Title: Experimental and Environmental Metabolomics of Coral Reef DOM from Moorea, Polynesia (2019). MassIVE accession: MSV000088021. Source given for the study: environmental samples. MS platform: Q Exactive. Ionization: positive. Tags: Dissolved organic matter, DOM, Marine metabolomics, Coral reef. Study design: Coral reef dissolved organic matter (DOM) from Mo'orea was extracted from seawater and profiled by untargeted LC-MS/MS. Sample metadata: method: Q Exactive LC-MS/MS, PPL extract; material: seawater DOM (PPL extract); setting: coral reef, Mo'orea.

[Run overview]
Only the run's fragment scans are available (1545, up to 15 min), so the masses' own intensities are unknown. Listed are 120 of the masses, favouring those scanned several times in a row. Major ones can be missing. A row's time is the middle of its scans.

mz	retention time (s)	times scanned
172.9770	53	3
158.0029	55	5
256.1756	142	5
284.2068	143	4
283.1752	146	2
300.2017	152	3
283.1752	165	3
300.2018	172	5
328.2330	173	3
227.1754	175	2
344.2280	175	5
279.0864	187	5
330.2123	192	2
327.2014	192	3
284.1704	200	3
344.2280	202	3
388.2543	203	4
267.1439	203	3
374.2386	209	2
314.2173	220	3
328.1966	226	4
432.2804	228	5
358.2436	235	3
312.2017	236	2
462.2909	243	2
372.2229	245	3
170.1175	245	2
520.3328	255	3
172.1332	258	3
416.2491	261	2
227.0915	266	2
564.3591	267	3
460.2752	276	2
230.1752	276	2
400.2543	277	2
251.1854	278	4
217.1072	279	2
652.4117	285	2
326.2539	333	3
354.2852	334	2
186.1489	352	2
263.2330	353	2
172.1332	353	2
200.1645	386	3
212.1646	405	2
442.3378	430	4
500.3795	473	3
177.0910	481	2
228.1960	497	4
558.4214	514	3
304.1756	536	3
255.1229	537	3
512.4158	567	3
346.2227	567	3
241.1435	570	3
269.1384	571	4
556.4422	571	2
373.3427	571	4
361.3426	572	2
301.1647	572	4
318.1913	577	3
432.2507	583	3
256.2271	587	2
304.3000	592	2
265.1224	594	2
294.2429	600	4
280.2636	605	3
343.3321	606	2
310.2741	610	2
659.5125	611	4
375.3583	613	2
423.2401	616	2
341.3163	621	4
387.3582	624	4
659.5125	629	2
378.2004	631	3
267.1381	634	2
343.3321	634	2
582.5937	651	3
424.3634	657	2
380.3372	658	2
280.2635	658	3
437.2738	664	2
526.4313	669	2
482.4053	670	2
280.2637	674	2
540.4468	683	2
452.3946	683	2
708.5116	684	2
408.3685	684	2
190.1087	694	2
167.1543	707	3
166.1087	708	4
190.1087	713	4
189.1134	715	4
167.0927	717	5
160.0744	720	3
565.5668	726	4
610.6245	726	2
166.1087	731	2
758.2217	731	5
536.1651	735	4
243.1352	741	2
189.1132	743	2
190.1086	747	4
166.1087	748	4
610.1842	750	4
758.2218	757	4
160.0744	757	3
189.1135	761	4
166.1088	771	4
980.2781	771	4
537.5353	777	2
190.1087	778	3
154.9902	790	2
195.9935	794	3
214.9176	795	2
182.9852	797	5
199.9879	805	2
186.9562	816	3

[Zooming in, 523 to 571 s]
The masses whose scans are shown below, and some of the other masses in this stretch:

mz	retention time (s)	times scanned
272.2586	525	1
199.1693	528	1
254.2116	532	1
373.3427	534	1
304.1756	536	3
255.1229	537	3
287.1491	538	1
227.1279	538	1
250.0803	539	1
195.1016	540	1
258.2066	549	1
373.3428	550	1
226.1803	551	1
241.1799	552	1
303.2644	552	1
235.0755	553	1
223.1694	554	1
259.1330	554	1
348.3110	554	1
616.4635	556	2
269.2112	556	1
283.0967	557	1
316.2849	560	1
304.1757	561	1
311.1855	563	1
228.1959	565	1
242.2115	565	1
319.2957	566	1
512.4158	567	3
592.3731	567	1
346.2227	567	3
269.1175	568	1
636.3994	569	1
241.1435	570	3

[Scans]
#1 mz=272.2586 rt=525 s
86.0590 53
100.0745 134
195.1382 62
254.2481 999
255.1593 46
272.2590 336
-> Tentative composition C16H34NO2+. Another ion of the same compound would help confirm this. Confidence 0.73.
Fragment ions:
272.2590 = precursor
254.2481 = C16H32NO+ loss of H2O

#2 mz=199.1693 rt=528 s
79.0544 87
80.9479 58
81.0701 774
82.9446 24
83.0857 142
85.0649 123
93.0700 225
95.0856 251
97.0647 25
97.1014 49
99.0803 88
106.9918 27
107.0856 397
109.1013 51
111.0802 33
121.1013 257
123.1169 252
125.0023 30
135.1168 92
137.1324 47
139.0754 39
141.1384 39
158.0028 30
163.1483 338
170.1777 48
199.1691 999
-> Composition C12H23O2+; not identified further. Confidence 1.00.
Fragment ions:
199.1691 = precursor
163.1483 = C12H19+ loss of 2 H2O
137.1324 = C10H17+ loss of C2H6O2
135.1168 = C10H15+
123.1169 = C9H15+ loss of C3H8O2
121.1013 = C9H13+
111.0802 = C7H11O+ loss of C5H12O
109.1013 = C8H13+ loss of C4H10O2
107.0856 = C8H11+
99.0803 = C6H11O+
97.1014 = C7H13+
95.0856 = C7H11+
93.0700 = C7H9+
85.0649 = C5H9O+
83.0857 = C6H11+
81.0701 = C6H9+
79.0544 = C6H7+

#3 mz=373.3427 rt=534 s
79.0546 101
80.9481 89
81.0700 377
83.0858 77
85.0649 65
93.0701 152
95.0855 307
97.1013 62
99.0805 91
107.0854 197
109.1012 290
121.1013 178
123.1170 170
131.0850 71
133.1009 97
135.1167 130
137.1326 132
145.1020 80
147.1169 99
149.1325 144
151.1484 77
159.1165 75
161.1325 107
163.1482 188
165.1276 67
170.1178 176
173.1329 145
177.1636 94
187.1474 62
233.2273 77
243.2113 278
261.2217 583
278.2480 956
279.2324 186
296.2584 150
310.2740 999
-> Tentative formulas, best first: C21H45N2O3+ 0.54. If C21H45N2O3+: assigned product ions: 310.2740 C19H36NO2+, 296.2584 C18H34NO2+, 278.2480 C18H32NO+, 187.1474 C14H19+, 177.1636 C13H21+, 173.1329 C13H17+, 170.1178 C9H16NO2+, 165.1276 C11H17O+, 163.1482 C12H19+, 161.1325 C12H17+, 159.1165 C12H15+, 151.1484 C11H19+, 149.1325 C11H17+, 147.1169 C11H15+, 145.1020 C11H13+, 137.1326 C10H17+, 135.1167 C10H15+, 133.1009 C10H13+, 131.0850 C10H11+, 123.1170 C9H15+, 121.1013 C9H13+, 109.1012 C8H13+, 107.0854 C8H11+, 99.0805 C6H11O+, 97.1013 C7H13+, 95.0855 C7H11+, 93.0701 C7H9+, 85.0649 C5H9O+, 83.0858 C6H11+, 81.0700 C6H9+, 79.0546 C6H7+.

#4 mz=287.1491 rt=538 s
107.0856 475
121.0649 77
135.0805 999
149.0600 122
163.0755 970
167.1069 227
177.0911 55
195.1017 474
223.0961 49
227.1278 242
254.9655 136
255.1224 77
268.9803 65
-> Likely formula C14H22O6 ([M+H]+, ion C14H23O6+). Confidence 0.98.
Fragment ions:
255.1224 = C13H19O5+ loss of CH4O
227.1278 = C12H19O4+ loss of C2H4O2
223.0961 = C12H15O4+
195.1017 = C11H15O3+ loss of C3H8O3
177.0911 = C11H13O2+
167.1069 = C10H15O2+
149.0600 = C9H9O2+
135.0805 = C9H11O+
121.0649 = C8H9O+
107.0856 = C8H11+

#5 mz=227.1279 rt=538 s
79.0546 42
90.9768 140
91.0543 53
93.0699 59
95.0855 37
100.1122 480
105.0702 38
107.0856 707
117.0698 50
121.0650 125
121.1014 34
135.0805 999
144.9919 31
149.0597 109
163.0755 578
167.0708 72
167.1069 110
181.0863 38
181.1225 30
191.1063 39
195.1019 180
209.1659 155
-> Likely formula C12H18O4 ([M+H]+, ion C12H19O4+). Confidence 0.90.
Fragment ions:
195.1019 = C11H15O3+ loss of CH4O
167.1069 = C10H15O2+ loss of C2H4O2
167.0708 = C9H11O3+ loss of C3H8O
163.0755 = C10H11O2+
149.0597 = C9H9O2+
135.0805 = C9H11O+ loss of C3H8O3
121.0650 = C8H9O+
117.0698 = C9H9+
107.0856 = C8H11+
93.0699 = C7H9+
91.0543 = C7H7+
79.0546 = C6H7+

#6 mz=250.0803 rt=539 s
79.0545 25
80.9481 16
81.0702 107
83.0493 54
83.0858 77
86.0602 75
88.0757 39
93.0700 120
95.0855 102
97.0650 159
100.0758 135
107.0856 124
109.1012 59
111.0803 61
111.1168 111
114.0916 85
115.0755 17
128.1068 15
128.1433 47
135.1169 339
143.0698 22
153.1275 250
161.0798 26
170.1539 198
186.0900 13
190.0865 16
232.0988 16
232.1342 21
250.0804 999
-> Low-mass fragments fit 115.0755 C6H11O2+, 114.0916 C6H12NO+, 111.0803 C7H11O+, 100.0758 C5H10NO+, 97.0650 C6H9O+, 95.0855 C7H11+, 88.0757 C4H10NO+, 86.0602 C4H8NO+, 83.0493 C5H7O+.

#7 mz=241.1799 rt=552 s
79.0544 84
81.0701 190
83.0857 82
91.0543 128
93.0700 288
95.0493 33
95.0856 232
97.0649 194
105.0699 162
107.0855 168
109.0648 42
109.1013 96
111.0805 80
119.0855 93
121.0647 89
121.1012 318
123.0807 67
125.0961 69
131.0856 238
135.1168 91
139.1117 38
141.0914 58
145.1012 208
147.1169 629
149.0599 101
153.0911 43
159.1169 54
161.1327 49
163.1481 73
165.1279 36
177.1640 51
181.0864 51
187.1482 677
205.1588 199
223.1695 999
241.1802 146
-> Tentatively the lipid FA 14:2;O (C14H24O3, [M+H]+). Confidence 0.51.
Fragment ions:
241.1802 = precursor
223.1695 = C14H23O2+ loss of H2O
205.1588 = C14H21O+ loss of 2 H2O
187.1482 = C14H19+ loss of 3 H2O
177.1640 = C13H21+ loss of CH2O2 + H2O
163.1481 = C12H19+ loss of C2H6O3
161.1327 = C12H17+
159.1169 = C12H15+
153.0911 = C9H13O2+ loss of C5H12O
147.1169 = C11H15+
145.1012 = C11H13+
141.0914 = C8H13O2+
135.1168 = C10H15+
131.0856 = C10H11+
125.0961 = C8H13O+
123.0807 = C8H11O+
121.1012 = C9H13+
121.0647 = C8H9O+
119.0855 = C9H11+
111.0805 = C7H11O+
109.1013 = C8H13+
109.0648 = C7H9O+
107.0855 = C8H11+
105.0699 = C8H9+
97.0649 = C6H9O+
95.0856 = C7H11+
93.0700 = C7H9+
91.0543 = C7H7+
83.0857 = C6H11+
81.0701 = C6H9+
79.0544 = C6H7+

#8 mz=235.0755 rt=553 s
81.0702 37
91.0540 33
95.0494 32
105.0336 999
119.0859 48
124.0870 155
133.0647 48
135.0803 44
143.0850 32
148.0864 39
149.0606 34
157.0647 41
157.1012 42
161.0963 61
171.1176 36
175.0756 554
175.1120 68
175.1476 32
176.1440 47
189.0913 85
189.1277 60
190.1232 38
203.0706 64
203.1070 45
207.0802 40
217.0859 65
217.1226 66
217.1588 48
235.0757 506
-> Tentative composition C16H11O2+. Confidence 0.66.
Fragment ions:
235.0757 = precursor
207.0802 = C15H11O+ loss of CO
105.0336 = C7H5O+

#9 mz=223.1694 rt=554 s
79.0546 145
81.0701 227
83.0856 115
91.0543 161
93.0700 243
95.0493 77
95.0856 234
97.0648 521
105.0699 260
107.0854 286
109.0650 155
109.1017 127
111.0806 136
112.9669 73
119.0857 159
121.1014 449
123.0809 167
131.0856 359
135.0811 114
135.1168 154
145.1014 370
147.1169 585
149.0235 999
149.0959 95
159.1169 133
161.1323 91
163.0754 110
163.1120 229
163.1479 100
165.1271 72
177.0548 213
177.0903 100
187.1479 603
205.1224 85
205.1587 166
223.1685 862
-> Appears at about the same time as scan 7, and together they fit one molecule, C14H24O3, as [M+H]+ there and [M+H-H2O]+ here. So this ion is probably C14H23O2+.
Fragment ions:
223.1685 = precursor
205.1587 = C14H21O+ loss of H2O
187.1479 = C14H19+ loss of 2 H2O
165.1271 = C11H17O+ loss of C3H6O
163.1479 = C12H19+ loss of C2H4O2
163.1120 = C11H15O+ loss of C3H8O
161.1323 = C12H17+ loss of C2H6O2
159.1169 = C12H15+
149.0959 = C10H13O+ loss of C4H10O
147.1169 = C11H15+ loss of C3H8O2
145.1014 = C11H13+
135.1168 = C10H15+ loss of C4H8O2
135.0811 = C9H11O+ loss of C5H12O
123.0809 = C8H11O+
121.1014 = C9H13+
119.0857 = C9H11+
111.0806 = C7H11O+
109.1017 = C8H13+
109.0650 = C7H9O+
107.0854 = C8H11+
105.0699 = C8H9+
97.0648 = C6H9O+
95.0856 = C7H11+
95.0493 = C6H7O+
93.0700 = C7H9+
91.0543 = C7H7+
83.0856 = C6H11+
81.0701 = C6H9+
79.0546 = C6H7+

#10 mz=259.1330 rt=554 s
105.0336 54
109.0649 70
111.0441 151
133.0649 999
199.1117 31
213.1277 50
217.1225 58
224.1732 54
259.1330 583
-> Composition C16H19O3+; not identified further. Confidence 0.99.
Fragment ions:
259.1330 = precursor
217.1225 = C14H17O2+ loss of C2H2O
213.1277 = C15H17O+ loss of CH2O2
133.0649 = C9H9O+
111.0441 = C6H7O2+
109.0649 = C7H9O+
105.0336 = C7H5O+

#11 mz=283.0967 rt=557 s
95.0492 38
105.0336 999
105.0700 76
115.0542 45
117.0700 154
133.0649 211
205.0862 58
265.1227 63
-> Composition C17H15O4+; not identified further. Confidence 1.00.
Fragment ions:
133.0649 = C9H9O+
117.0700 = C9H9+
115.0542 = C9H7+
105.0700 = C8H9+
105.0336 = C7H5O+

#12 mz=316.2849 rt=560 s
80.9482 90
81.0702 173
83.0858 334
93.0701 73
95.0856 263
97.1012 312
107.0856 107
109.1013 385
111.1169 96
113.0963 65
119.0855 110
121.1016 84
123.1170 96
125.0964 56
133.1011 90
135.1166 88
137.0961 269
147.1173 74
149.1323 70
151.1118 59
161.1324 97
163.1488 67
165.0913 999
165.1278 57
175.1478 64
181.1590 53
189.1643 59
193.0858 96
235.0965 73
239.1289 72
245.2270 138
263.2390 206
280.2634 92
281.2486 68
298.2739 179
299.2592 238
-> Composition C18H38NO3+; not identified further. Confidence 1.00.
Fragment ions:
299.2592 = C18H35O3+ loss of NH3
298.2739 = C18H36NO2+ loss of H2O
281.2486 = C18H33O2+ loss of H2O + NH3
280.2634 = C18H34NO+ loss of 2 H2O
245.2270 = C18H29+
165.1278 = C11H17O+
163.1488 = C12H19+
161.1324 = C12H17+
151.1118 = C10H15O+
149.1323 = C11H17+
147.1173 = C11H15+
137.0961 = C9H13O+
135.1166 = C10H15+
133.1011 = C10H13+
125.0964 = C8H13O+
123.1170 = C9H15+
121.1016 = C9H13+
119.0855 = C9H11+
113.0963 = C7H13O+
111.1169 = C8H15+
109.1013 = C8H13+
107.0856 = C8H11+
97.1012 = C7H13+
95.0856 = C7H11+
93.0701 = C7H9+
83.0858 = C6H11+
81.0702 = C6H9+

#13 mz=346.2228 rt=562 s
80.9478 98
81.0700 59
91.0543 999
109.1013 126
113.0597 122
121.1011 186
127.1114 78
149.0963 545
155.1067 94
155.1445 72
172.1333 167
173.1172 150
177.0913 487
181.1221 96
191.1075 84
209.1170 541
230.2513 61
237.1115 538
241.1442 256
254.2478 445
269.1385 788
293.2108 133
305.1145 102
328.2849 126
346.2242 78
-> Tentative composition C17H32NO6+. Confidence 0.51.
Fragment ions:
346.2242 = precursor
269.1385 = C14H21O5+
241.1442 = C13H21O4+
181.1221 = C11H17O2+
177.0913 = C11H13O2+
173.1172 = C9H17O3+
172.1333 = C9H18NO2+
155.1067 = C9H15O2+
149.0963 = C10H13O+
127.1114 = C8H15O+
121.1011 = C9H13+
113.0597 = C6H9O2+
109.1013 = C8H13+
91.0543 = C7H7+
81.0700 = C6H9+

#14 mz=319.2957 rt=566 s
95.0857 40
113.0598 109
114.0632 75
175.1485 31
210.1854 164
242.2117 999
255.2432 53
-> Tentative composition C17H39N2O3+. Another ion of the same compound would help confirm this. Confidence 0.79.
Fragment ions:
255.2432 = C15H31N2O+
242.2117 = C14H28NO2+
113.0598 = C6H9O2+

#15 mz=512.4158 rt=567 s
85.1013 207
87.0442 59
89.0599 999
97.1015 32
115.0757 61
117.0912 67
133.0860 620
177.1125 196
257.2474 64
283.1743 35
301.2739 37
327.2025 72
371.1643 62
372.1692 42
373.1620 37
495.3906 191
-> Tentatively Dodecylheptaglycol, CCCCCCCCCCCCOCCOCCOCCOCCOCCOCCOCCO or a related isomer (C26H54O8, [M+NH4]+). Confidence 0.70.
Fragment ions:
495.3906 = C26H55O8+ loss of NH3
327.2025 = C14H31O8+
257.2474 = C16H33O2+
177.1125 = C8H17O4+
133.0860 = C6H13O3+
117.0912 = C6H13O2+
115.0757 = C6H11O2+
89.0599 = C4H9O2+
87.0442 = C4H7O2+
85.1013 = C6H13+

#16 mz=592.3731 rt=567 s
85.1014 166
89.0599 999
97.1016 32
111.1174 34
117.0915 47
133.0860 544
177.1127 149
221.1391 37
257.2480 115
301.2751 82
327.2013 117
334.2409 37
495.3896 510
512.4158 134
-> Tentatively CCCCCCCCCCCCOCCOCCOCCOCCOCCOCCOCCOS(=O)(=O)O or a related isomer (C26H54O11S, [M+NH4]+). Confidence 0.57.
Fragment ions:
495.3896 = C26H55O8+ loss of H3NO3S
327.2013 = C14H31O8+
257.2480 = C16H33O2+
177.1127 = C8H17O4+
133.0860 = C6H13O3+
117.0915 = C6H13O2+
89.0599 = C4H9O2+
85.1014 = C6H13+

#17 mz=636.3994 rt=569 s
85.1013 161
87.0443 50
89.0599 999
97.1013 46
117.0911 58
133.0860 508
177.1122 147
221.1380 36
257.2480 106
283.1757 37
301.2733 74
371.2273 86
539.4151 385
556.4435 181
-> [M+NH4]+ of C28H58O12S; probably CCCCCCCCCCCCOCCOCCOCCOCCOCCOCCOCCOCCOS(=O)(=O)O or a near isomer. Confidence 0.72.
Fragment ions:
539.4151 = C28H59O9+ loss of H3NO3S
371.2273 = C16H35O9+
301.2733 = C18H37O3+
257.2480 = C16H33O2+
177.1122 = C8H17O4+
133.0860 = C6H13O3+
117.0911 = C6H13O2+
97.1013 = C7H13+
89.0599 = C4H9O2+
87.0443 = C4H7O2+
85.1013 = C6H13+

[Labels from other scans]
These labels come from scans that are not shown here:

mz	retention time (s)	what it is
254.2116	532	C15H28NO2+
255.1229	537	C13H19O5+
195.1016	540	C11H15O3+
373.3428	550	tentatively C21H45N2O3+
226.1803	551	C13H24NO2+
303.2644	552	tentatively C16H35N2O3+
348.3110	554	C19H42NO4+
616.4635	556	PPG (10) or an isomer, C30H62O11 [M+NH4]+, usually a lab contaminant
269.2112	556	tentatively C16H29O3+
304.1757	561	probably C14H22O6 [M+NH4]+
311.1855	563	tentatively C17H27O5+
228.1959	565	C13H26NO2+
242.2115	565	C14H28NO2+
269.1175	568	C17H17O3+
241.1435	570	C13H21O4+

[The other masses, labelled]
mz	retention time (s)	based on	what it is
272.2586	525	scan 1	tentatively C16H34NO2+
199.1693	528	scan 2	C12H23O2+
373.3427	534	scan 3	unknown
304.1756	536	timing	probably [M+NH4]+ of the molecule that gives 287.1491 (C14H22O6)
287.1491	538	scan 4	probably C14H22O6 [M+H]+
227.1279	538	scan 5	probably C12H18O4 [M+H]+
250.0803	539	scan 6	unknown
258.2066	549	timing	probably [M+NH4]+ of the molecule that gives 241.1799 (tentatively FA 14:2;O)
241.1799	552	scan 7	tentatively FA 14:2;O, C14H24O3 [M+H]+
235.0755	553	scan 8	tentatively C16H11O2+
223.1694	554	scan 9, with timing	probably [M+H-H2O]+ of the molecule that gives 241.1799 (tentatively FA 14:2;O)
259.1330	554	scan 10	C16H19O3+
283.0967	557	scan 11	C17H15O4+
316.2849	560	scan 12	C18H38NO3+
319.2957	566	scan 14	tentatively C17H39N2O3+
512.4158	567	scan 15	tentatively Dodecylheptaglycol or an isomer, C26H54O8 [M+NH4]+, usually a lab contaminant
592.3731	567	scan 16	tentatively CCCCCCCCCCCCOCCOCCOCCOCCOCCOCCOCCOS(=O)(=O)O or an isomer, C26H54O11S [M+NH4]+, usually a lab contaminant
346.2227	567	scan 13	tentatively C17H32NO6+
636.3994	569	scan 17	likely CCCCCCCCCCCCOCCOCCOCCOCCOCCOCCOCCOCCOS(=O)(=O)O or an isomer, C28H58O12S [M+NH4]+, usually a lab contaminant

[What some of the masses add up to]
- At 538 s, 2 masses probably come from one molecule, C14H22O6: 287.1491 [M+H]+ and 304.1756 [M+NH4]+.
- At 552 s, 3 masses probably come from one molecule, tentatively FA 14:2;O (C14H24O3): 241.1799 [M+H]+, 258.2066 [M+NH4]+ and 223.1694 [M+H-H2O]+.